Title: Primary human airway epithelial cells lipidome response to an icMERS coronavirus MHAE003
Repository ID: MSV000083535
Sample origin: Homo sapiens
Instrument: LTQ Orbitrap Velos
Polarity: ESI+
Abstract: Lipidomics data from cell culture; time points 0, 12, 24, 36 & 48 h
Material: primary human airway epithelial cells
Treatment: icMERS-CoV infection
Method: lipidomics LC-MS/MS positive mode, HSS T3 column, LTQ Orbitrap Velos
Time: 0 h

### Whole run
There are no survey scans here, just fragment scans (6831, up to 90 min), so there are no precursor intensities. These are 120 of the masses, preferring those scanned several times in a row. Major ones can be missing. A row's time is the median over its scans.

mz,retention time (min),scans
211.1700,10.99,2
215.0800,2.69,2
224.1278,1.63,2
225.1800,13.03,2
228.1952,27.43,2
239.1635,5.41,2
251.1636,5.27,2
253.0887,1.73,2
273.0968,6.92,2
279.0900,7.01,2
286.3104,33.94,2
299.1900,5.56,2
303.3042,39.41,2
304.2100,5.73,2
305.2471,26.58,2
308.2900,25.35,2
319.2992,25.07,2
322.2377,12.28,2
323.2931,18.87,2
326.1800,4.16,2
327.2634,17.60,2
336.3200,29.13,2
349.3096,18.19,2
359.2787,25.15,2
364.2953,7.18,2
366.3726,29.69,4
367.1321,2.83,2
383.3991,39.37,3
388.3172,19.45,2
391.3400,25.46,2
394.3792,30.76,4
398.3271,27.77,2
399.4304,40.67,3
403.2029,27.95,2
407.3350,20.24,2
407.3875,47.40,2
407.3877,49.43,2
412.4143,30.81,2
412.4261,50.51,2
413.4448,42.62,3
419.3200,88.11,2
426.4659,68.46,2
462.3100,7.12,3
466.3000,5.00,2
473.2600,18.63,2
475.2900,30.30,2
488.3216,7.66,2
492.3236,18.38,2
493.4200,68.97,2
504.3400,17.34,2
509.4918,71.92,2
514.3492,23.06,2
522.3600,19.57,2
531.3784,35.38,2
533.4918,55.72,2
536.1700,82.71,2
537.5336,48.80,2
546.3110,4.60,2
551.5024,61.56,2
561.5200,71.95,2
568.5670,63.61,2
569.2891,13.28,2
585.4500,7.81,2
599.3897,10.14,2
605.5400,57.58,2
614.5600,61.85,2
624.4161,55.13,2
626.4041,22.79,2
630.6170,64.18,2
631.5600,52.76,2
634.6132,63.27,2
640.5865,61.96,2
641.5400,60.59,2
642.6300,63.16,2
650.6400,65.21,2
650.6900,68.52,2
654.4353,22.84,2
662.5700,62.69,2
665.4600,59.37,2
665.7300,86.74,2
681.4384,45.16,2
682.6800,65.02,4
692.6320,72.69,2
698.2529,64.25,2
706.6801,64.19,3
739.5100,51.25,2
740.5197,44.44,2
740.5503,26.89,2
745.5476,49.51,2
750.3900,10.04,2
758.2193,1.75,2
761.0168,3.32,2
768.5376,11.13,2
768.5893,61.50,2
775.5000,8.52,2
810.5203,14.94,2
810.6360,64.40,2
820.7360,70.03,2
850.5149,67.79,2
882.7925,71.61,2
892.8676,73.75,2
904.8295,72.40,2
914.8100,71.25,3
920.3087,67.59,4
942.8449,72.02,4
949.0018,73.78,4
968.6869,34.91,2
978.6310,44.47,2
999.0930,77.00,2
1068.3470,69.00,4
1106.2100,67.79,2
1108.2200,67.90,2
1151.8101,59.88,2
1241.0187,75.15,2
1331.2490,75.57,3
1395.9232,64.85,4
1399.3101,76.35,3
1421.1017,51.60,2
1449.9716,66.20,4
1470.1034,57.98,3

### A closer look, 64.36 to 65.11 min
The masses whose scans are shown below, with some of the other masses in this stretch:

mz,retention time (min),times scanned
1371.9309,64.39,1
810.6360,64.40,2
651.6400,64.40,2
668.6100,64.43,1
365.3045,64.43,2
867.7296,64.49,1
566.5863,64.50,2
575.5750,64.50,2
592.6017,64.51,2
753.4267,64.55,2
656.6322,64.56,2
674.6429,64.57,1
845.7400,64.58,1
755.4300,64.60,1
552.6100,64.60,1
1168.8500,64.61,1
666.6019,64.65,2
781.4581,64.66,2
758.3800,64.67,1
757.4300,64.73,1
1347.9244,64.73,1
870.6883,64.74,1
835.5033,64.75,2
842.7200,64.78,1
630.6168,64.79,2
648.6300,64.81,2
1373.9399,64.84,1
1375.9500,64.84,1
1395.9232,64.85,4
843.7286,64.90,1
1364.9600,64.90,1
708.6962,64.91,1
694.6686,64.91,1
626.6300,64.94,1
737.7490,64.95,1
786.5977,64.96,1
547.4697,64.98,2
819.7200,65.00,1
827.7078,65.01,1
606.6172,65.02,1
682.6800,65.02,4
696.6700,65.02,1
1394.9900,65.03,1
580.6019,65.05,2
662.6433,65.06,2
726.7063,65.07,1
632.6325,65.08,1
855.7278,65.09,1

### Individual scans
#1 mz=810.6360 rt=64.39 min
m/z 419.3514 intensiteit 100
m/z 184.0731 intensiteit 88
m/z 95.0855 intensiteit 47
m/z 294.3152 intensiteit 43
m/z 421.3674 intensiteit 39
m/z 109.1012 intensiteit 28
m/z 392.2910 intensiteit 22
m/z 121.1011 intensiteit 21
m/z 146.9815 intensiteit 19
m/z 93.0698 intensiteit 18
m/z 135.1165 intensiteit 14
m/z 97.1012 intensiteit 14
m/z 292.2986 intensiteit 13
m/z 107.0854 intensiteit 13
C47H89NO7P+; most likely C47H88NO7P as [M+H]+. No structure assigned. Confidence 0.95. Class: Glycerophospholipids.
Fragment ions: 93.0698 C7H9+; 95.0855 C7H11+; 97.1012 C7H13+; 107.0854 C8H11+; 109.1012 C8H13+; 121.1011 C9H13+; 135.1165 C10H15+; 184.0731 C5H15NO4P+; 292.2986 C20H38N+; 294.3152 C20H40N+; 392.2910 C20H43NO4P+; 419.3514 C27H47O3+; 421.3674 C27H49O3+

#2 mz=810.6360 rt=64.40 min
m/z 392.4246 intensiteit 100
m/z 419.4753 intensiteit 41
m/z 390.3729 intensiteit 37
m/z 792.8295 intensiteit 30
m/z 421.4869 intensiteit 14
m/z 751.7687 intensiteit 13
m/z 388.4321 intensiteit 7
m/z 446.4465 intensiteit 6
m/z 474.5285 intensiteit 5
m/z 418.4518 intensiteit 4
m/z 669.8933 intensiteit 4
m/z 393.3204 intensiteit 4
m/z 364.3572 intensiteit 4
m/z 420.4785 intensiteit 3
C47H89NO7P+; most likely C47H88NO7P as [M+H]+. No structure assigned. Confidence 0.89. Class: Glycerophospholipids. A better scan would help confirm this.
Fragment ions: 390.3729 C26H48NO+; 392.4246 C27H54N+

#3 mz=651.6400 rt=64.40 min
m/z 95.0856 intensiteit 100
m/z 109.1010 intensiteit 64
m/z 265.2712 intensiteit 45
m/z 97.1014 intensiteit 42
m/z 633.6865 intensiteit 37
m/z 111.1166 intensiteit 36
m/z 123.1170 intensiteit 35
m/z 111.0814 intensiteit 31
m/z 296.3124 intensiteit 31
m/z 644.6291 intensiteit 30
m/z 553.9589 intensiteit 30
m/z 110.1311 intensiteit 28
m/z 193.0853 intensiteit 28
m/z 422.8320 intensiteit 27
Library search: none. Formula: undetermined. By mass alone: 123.1170 C9H15+, 111.1166 C8H15+, 109.1010 C8H13+, 97.1014 C7H13+, 95.0856 C7H11+.

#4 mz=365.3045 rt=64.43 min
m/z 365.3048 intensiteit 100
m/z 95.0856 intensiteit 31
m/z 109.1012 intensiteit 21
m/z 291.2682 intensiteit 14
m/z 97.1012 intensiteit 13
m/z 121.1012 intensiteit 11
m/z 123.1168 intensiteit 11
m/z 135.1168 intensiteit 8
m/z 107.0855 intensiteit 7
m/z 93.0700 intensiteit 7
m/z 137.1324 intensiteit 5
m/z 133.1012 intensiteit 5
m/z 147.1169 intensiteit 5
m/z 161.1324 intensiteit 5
A weak lead: MG 20:2, C23H42O4, [M+H-H2O]+. Confidence 0.50.
Fragment ions: 93.0700 C7H9+; 95.0856 C7H11+; 97.1012 C7H13+; 107.0855 C8H11+; 109.1012 C8H13+; 121.1012 C9H13+; 123.1168 C9H15+; 133.1012 C10H13+; 135.1168 C10H15+; 137.1324 C10H17+; 147.1169 C11H15+; 161.1324 C12H17+; 291.2682 C20H35O+ (loss of C3H6O2); 365.3048 precursor

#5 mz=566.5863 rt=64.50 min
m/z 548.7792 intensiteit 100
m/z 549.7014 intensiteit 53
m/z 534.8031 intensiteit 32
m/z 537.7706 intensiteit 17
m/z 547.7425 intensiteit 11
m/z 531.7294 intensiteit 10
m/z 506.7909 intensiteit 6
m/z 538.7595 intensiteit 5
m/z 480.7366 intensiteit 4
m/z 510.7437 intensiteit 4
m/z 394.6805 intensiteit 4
Ion formula C37H76NO2+; adduct and structure open. A better scan would help confirm this.

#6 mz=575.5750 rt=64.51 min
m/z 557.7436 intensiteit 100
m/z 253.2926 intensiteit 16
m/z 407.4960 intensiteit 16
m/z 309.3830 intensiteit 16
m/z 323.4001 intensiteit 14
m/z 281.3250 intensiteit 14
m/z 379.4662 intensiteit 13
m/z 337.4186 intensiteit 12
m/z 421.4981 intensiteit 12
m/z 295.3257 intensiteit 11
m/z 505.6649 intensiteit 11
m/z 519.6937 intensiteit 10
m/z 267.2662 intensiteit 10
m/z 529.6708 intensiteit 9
Ion formula C39H75O2+; adduct and structure open. This ion alone may not settle the call. Some main peaks are unassigned, so the spectrum may be mixed.

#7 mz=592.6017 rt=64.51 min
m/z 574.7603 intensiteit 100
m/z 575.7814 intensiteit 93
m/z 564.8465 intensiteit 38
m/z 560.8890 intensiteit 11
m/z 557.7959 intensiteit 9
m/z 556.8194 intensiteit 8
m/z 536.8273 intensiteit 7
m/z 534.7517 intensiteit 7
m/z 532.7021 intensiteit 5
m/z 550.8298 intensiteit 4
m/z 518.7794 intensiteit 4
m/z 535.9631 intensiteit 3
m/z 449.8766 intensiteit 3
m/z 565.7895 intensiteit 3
Ion formula C39H78NO2+; adduct and structure open. A better scan would help confirm this.

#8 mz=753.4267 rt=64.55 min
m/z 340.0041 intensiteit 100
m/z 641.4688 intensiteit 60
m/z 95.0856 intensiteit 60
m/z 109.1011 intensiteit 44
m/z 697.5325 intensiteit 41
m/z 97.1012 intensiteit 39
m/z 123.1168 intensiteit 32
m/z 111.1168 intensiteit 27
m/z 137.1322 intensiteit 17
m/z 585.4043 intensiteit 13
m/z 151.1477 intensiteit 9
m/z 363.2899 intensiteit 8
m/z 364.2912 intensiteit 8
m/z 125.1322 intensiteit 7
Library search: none. Formula: undetermined. By mass alone: 151.1477 C11H19+, 137.1322 C10H17+, 125.1322 C9H17+, 123.1168 C9H15+, 111.1168 C8H15+, 109.1011 C8H13+, 97.1012 C7H13+, 95.0856 C7H11+.

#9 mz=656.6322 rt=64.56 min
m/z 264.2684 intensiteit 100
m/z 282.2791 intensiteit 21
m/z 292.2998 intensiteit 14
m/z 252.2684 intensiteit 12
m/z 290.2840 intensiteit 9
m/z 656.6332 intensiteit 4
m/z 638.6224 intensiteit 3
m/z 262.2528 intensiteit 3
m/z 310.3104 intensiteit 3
ceramide; Cer 18:1;O2/26:2; C44H83NO3; [M+H-H2O]+. Double-bond positions are not determined.
Fragment ions: 252.2684 C17H34N+; 264.2684 C18H34N+; 282.2791 C18H36NO+; 290.2840 C20H36N+; 292.2998 C20H38N+; 656.6332 precursor

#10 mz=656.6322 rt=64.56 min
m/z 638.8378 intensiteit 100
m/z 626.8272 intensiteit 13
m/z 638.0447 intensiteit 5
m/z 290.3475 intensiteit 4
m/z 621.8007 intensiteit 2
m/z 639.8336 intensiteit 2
Ion formula probably C44H82NO2+. A better scan would help confirm this. Some main peaks are unassigned, so the spectrum may be mixed.

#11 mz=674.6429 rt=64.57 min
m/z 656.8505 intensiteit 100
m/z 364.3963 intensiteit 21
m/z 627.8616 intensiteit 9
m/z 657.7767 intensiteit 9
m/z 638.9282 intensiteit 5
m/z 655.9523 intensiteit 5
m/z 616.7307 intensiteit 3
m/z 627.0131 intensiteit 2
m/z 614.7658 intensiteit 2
Reads as inorganic or metal-containing ion. Confidence 0.65.

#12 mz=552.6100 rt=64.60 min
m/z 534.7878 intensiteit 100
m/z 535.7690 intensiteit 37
Reads as inorganic or metal-containing ion. A better scan would help confirm this. Confidence 0.78.

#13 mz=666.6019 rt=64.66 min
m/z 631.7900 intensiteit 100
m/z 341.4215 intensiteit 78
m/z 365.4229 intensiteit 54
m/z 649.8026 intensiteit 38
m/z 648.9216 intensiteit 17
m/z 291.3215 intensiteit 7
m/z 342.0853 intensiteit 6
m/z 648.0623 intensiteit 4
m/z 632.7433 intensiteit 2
Ion formula C41H80NO5+; adduct and structure open. A better scan would help confirm this. Some main peaks are unassigned, so the spectrum may be mixed.

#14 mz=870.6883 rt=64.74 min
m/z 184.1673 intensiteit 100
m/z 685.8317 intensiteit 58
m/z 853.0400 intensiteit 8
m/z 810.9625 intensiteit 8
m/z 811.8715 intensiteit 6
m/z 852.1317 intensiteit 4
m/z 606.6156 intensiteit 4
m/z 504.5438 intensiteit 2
Ion formula probably C50H97NO8P+. A better scan would help confirm this. Some main peaks are unassigned, so the spectrum may be mixed.

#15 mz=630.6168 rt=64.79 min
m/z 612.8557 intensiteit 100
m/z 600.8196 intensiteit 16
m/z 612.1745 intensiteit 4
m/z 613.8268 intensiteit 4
Ion formula C42H80NO2+; adduct and structure open. A better scan would help confirm this. Some main peaks are unassigned, so the spectrum may be mixed.

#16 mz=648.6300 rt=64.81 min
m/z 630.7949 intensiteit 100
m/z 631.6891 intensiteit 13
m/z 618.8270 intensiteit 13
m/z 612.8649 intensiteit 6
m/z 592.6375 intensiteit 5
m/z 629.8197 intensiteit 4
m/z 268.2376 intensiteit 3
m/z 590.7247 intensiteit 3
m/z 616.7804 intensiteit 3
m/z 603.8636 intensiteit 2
Reads as inorganic or metal-containing ion. Confidence 0.65.

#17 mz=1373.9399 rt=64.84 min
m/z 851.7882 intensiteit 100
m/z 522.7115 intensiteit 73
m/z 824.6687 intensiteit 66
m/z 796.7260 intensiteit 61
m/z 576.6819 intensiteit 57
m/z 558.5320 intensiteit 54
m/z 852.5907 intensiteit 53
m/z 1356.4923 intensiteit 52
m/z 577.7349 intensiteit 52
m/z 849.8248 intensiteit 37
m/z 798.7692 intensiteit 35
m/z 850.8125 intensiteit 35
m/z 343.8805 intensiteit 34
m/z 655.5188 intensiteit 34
Ion formula probably C75H139O17P2+. This ion alone may not settle the call. Some main peaks are unassigned, so the spectrum may be mixed.

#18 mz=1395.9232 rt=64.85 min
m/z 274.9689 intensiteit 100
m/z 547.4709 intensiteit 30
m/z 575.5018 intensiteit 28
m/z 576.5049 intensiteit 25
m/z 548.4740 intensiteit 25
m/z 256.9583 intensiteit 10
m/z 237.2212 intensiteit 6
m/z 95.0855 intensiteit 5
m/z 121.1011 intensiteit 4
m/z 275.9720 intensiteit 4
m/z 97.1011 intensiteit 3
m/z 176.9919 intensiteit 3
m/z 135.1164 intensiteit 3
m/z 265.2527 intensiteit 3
C75H138NaO17P2+; most likely C75H138O17P2 as [M+Na]+. No structure assigned. Some main peaks are unassigned, so the spectrum may be mixed.

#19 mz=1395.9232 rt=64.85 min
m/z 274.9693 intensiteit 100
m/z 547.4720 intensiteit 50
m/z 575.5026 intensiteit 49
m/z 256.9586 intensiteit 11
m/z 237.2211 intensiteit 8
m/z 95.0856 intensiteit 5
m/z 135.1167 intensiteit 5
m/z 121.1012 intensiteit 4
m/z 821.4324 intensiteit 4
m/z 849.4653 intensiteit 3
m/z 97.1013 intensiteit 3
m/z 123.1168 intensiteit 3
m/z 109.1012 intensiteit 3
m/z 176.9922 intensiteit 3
C75H138NaO17P2+; most likely C75H138O17P2 as [M+Na]+. No structure assigned. Confidence 0.82. Class: Glycerophospholipids.
Fragment ions: 95.0856 C7H11+; 121.1012 C9H13+; 135.1167 C10H15+; 237.2211 C16H29O+; 256.9586 C3H8NaO8P2+; 274.9693 C3H10NaO9P2+

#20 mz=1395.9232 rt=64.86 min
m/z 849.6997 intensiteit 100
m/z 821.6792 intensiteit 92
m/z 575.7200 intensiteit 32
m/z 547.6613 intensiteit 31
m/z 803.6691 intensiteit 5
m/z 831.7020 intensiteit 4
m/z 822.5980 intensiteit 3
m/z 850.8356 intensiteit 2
Ion formula probably C75H138NaO17P2+. A better scan would help confirm this. Some main peaks are unassigned, so the spectrum may be mixed.

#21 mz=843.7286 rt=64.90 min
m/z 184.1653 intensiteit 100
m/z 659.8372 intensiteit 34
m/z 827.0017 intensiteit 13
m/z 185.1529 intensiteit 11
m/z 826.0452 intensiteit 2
Ion formula probably C49H100N2O6P+. A better scan would help confirm this. Some main peaks are unassigned, so the spectrum may be mixed.

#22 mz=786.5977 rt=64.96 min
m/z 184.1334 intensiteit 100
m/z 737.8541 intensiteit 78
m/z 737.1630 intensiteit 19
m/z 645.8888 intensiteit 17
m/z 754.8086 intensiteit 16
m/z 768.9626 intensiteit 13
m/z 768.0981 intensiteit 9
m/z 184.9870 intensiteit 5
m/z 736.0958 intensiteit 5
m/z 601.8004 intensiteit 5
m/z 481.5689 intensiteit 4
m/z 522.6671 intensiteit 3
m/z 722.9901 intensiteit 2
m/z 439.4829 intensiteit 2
Ion formula probably C44H85NO8P+. Some main peaks are unassigned, so the spectrum may be mixed.

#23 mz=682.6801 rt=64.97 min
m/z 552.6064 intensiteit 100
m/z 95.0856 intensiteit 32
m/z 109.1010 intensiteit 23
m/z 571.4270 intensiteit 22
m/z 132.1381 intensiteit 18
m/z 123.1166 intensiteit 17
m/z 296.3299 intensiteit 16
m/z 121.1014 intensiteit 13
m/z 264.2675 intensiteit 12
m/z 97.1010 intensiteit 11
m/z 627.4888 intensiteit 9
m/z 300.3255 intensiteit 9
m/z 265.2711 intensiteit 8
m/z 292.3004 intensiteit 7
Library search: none. Formula: undetermined. By mass alone: 132.1381 C7H18NO+, 123.1166 C9H15+, 121.1014 C9H13+, 109.1010 C8H13+, 97.1010 C7H13+, 95.0856 C7H11+.

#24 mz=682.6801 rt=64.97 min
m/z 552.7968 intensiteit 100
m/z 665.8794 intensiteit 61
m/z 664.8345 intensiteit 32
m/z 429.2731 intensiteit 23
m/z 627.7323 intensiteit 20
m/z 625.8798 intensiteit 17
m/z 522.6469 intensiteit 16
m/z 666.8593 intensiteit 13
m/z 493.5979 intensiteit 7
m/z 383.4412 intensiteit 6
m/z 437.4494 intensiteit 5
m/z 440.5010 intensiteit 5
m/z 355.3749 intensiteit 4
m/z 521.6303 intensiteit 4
Reads as inorganic or metal-containing ion. Confidence 0.65.

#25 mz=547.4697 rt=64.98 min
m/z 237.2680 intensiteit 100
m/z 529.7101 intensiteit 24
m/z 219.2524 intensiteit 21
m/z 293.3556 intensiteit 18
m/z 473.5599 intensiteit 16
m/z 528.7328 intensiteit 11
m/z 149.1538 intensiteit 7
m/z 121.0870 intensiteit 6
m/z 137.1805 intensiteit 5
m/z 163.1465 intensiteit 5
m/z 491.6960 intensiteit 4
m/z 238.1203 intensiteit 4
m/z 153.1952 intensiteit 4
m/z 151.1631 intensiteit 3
Ion formula C35H63O4+; adduct and structure open. A better scan would help confirm this.

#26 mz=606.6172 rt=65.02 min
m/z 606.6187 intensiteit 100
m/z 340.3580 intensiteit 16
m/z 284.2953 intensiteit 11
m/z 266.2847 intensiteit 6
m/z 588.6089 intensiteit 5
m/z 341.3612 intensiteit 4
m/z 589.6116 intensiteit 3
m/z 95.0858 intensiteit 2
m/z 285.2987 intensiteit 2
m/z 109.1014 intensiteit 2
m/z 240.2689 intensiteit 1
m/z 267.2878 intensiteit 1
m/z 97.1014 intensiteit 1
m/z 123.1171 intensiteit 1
A weak lead: Cer 40:0;O2, C40H81NO3, [M+H-H2O]+. Confidence 0.60.
Fragment ions: 95.0858 C7H11+; 97.1014 C7H13+; 109.1014 C8H13+; 123.1171 C9H15+; 240.2689 C16H34N+; 266.2847 C18H36N+; 284.2953 C18H38NO+; 340.3580 C22H46NO+; 588.6089 C40H78NO+ (loss of H2O); 606.6187 precursor

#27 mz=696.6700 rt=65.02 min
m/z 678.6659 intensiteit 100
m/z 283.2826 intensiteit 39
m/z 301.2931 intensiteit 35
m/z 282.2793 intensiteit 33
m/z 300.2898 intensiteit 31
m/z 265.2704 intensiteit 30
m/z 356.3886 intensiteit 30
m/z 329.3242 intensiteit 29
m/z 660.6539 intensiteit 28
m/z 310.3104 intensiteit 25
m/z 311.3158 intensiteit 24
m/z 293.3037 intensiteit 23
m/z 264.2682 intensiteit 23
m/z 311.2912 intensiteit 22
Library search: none. Formula: undetermined.

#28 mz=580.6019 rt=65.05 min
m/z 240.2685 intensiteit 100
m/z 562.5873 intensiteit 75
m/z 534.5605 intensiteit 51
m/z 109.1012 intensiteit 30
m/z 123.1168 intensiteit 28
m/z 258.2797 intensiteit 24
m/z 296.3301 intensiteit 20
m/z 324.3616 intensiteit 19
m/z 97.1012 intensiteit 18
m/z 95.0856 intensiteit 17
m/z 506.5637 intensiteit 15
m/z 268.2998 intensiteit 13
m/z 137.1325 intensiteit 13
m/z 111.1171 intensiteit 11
C38H78NO2+; most likely C38H77NO2 as [M+H]+. No structure assigned. Confidence 0.85.
Fragment ions: 95.0856 C7H11+; 97.1012 C7H13+; 109.1012 C8H13+; 111.1171 C8H15+; 123.1168 C9H15+; 137.1325 C10H17+; 240.2685 C16H34N+; 258.2797 C16H36NO+; 268.2998 C18H38N+; 296.3301 C20H42N+; 324.3616 C22H46N+; 506.5637 C35H72N+ (loss of C3H6O2); 534.5605 C36H72NO+ (loss of C2H6O)

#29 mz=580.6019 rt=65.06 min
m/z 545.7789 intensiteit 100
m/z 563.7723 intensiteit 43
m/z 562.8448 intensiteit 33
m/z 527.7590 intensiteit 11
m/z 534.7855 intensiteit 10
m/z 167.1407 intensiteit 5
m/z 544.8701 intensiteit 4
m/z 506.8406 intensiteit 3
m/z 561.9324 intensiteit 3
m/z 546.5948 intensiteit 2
Ion formula probably C38H78NO2+. Some main peaks are unassigned, so the spectrum may be mixed.

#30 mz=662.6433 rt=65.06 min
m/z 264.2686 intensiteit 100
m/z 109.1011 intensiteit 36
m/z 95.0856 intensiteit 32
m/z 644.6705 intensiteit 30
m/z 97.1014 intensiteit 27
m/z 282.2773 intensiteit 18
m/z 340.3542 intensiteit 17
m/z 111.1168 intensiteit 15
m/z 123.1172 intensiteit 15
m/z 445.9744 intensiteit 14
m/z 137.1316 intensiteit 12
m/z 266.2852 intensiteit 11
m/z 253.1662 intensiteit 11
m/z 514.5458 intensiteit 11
Lipid: Cer 18:1;O2/25:1 (C43H83NO3, [M+H]+). Double-bond positions are not determined.
Fragment ions: 95.0856 C7H11+; 97.1014 C7H13+; 109.1011 C8H13+; 111.1168 C8H15+; 123.1172 C9H15+; 137.1316 C10H17+; 264.2686 C18H34N+; 266.2852 C18H36N+

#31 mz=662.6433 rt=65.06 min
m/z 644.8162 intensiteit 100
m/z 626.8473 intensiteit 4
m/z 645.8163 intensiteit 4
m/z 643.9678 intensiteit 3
Ion formula C43H84NO3+; adduct and structure open. A better scan would help confirm this. Some main peaks are unassigned, so the spectrum may be mixed.

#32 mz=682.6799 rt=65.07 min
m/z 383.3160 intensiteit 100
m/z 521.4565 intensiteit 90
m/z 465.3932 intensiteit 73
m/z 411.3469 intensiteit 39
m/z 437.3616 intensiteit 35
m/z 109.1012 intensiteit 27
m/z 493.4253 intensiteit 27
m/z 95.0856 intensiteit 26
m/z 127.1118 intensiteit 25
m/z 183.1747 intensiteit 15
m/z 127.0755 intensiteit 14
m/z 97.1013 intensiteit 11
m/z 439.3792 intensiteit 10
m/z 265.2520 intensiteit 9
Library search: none. Formula: undetermined. By mass alone: 127.1118 C8H15O+, 127.0755 C7H11O2+, 109.1012 C8H13+, 97.1013 C7H13+, 95.0856 C7H11+.

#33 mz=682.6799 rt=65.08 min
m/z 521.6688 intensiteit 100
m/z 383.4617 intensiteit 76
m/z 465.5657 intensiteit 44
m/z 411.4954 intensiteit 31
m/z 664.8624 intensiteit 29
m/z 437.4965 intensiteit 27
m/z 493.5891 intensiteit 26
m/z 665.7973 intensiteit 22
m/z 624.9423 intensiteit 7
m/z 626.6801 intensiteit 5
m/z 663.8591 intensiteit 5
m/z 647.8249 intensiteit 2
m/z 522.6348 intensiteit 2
Reads as inorganic or metal-containing ion. Confidence 0.65.

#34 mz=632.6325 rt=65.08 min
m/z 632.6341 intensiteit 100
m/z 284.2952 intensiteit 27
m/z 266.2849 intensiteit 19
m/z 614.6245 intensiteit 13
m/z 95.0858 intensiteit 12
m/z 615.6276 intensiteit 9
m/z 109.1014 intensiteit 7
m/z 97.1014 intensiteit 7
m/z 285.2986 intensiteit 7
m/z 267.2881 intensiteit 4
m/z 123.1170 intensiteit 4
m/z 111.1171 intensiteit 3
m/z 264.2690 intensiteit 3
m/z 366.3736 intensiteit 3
Ion formula C42H82NO2+; adduct and structure open. Confidence 0.99.
Fragment ions: 95.0858 C7H11+; 97.1014 C7H13+; 109.1014 C8H13+; 111.1171 C8H15+; 123.1170 C9H15+; 264.2690 C18H34N+; 266.2849 C18H36N+; 284.2952 C18H38NO+; 366.3736 C24H48NO+; 614.6245 C42H80NO+ (loss of H2O); 632.6341 precursor

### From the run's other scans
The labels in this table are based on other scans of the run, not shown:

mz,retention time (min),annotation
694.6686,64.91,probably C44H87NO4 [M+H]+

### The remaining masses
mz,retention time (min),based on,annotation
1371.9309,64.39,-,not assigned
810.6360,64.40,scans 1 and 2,probably C47H88NO7P [M+H]+
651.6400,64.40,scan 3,not assigned
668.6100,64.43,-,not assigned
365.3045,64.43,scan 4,"tentatively MG 20:2, C23H42O4 [M+H-H2O]+"
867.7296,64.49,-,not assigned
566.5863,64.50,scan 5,probably C37H76NO2+
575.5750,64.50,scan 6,probably C39H75O2+ (the spectrum may be mixed)
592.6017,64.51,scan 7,probably C39H78NO2+
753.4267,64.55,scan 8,not assigned
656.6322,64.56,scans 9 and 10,"Cer 18:1;O2/26:2, C44H83NO3 [M+H-H2O]+"
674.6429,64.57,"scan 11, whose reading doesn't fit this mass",not assigned
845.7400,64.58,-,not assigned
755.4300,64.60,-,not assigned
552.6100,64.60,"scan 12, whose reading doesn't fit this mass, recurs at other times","not assigned (perhaps background, or a peak's tail)"
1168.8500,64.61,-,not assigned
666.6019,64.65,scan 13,probably C41H80NO5+ (the spectrum may be mixed)
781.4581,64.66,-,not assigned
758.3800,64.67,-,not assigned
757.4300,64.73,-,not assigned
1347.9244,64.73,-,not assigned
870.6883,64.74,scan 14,tentatively C50H97NO8P+ (the spectrum may be mixed)
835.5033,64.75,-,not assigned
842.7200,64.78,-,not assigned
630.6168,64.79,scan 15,probably C42H80NO2+ (the spectrum may be mixed)
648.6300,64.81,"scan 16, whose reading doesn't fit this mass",not assigned
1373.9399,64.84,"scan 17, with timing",probably [M+H]+ of the molecule that gives 1395.9232 (C75H138O17P2)
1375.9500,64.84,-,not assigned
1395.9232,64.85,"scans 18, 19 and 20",probably C75H138O17P2 [M+Na]+ (the spectrum may be mixed)
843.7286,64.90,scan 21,tentatively C49H100N2O6P+ (the spectrum may be mixed)
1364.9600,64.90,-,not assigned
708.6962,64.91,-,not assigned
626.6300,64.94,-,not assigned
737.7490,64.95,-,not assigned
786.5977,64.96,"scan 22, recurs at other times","tentatively C44H85NO8P+ (the spectrum may be mixed) (perhaps background, or a peak's tail)"
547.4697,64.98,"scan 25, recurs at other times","probably C35H63O4+ (perhaps background, or a peak's tail)"
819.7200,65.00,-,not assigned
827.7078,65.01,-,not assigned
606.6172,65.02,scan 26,"tentatively Cer 40:0;O2, C40H81NO3 [M+H-H2O]+"
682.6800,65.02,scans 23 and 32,not assigned
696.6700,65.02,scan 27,not assigned
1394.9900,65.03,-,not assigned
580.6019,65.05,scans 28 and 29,probably C38H77NO2 [M+H]+
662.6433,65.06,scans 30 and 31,"Cer 18:1;O2/25:1, C43H83NO3 [M+H]+"
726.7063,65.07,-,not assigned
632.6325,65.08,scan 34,C42H82NO2+
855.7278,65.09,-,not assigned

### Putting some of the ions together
- At 64.85 min, 2 masses probably come from one molecule, C75H138O17P2: 1395.9232 [M+Na]+ and 1373.9399 [M+H]+.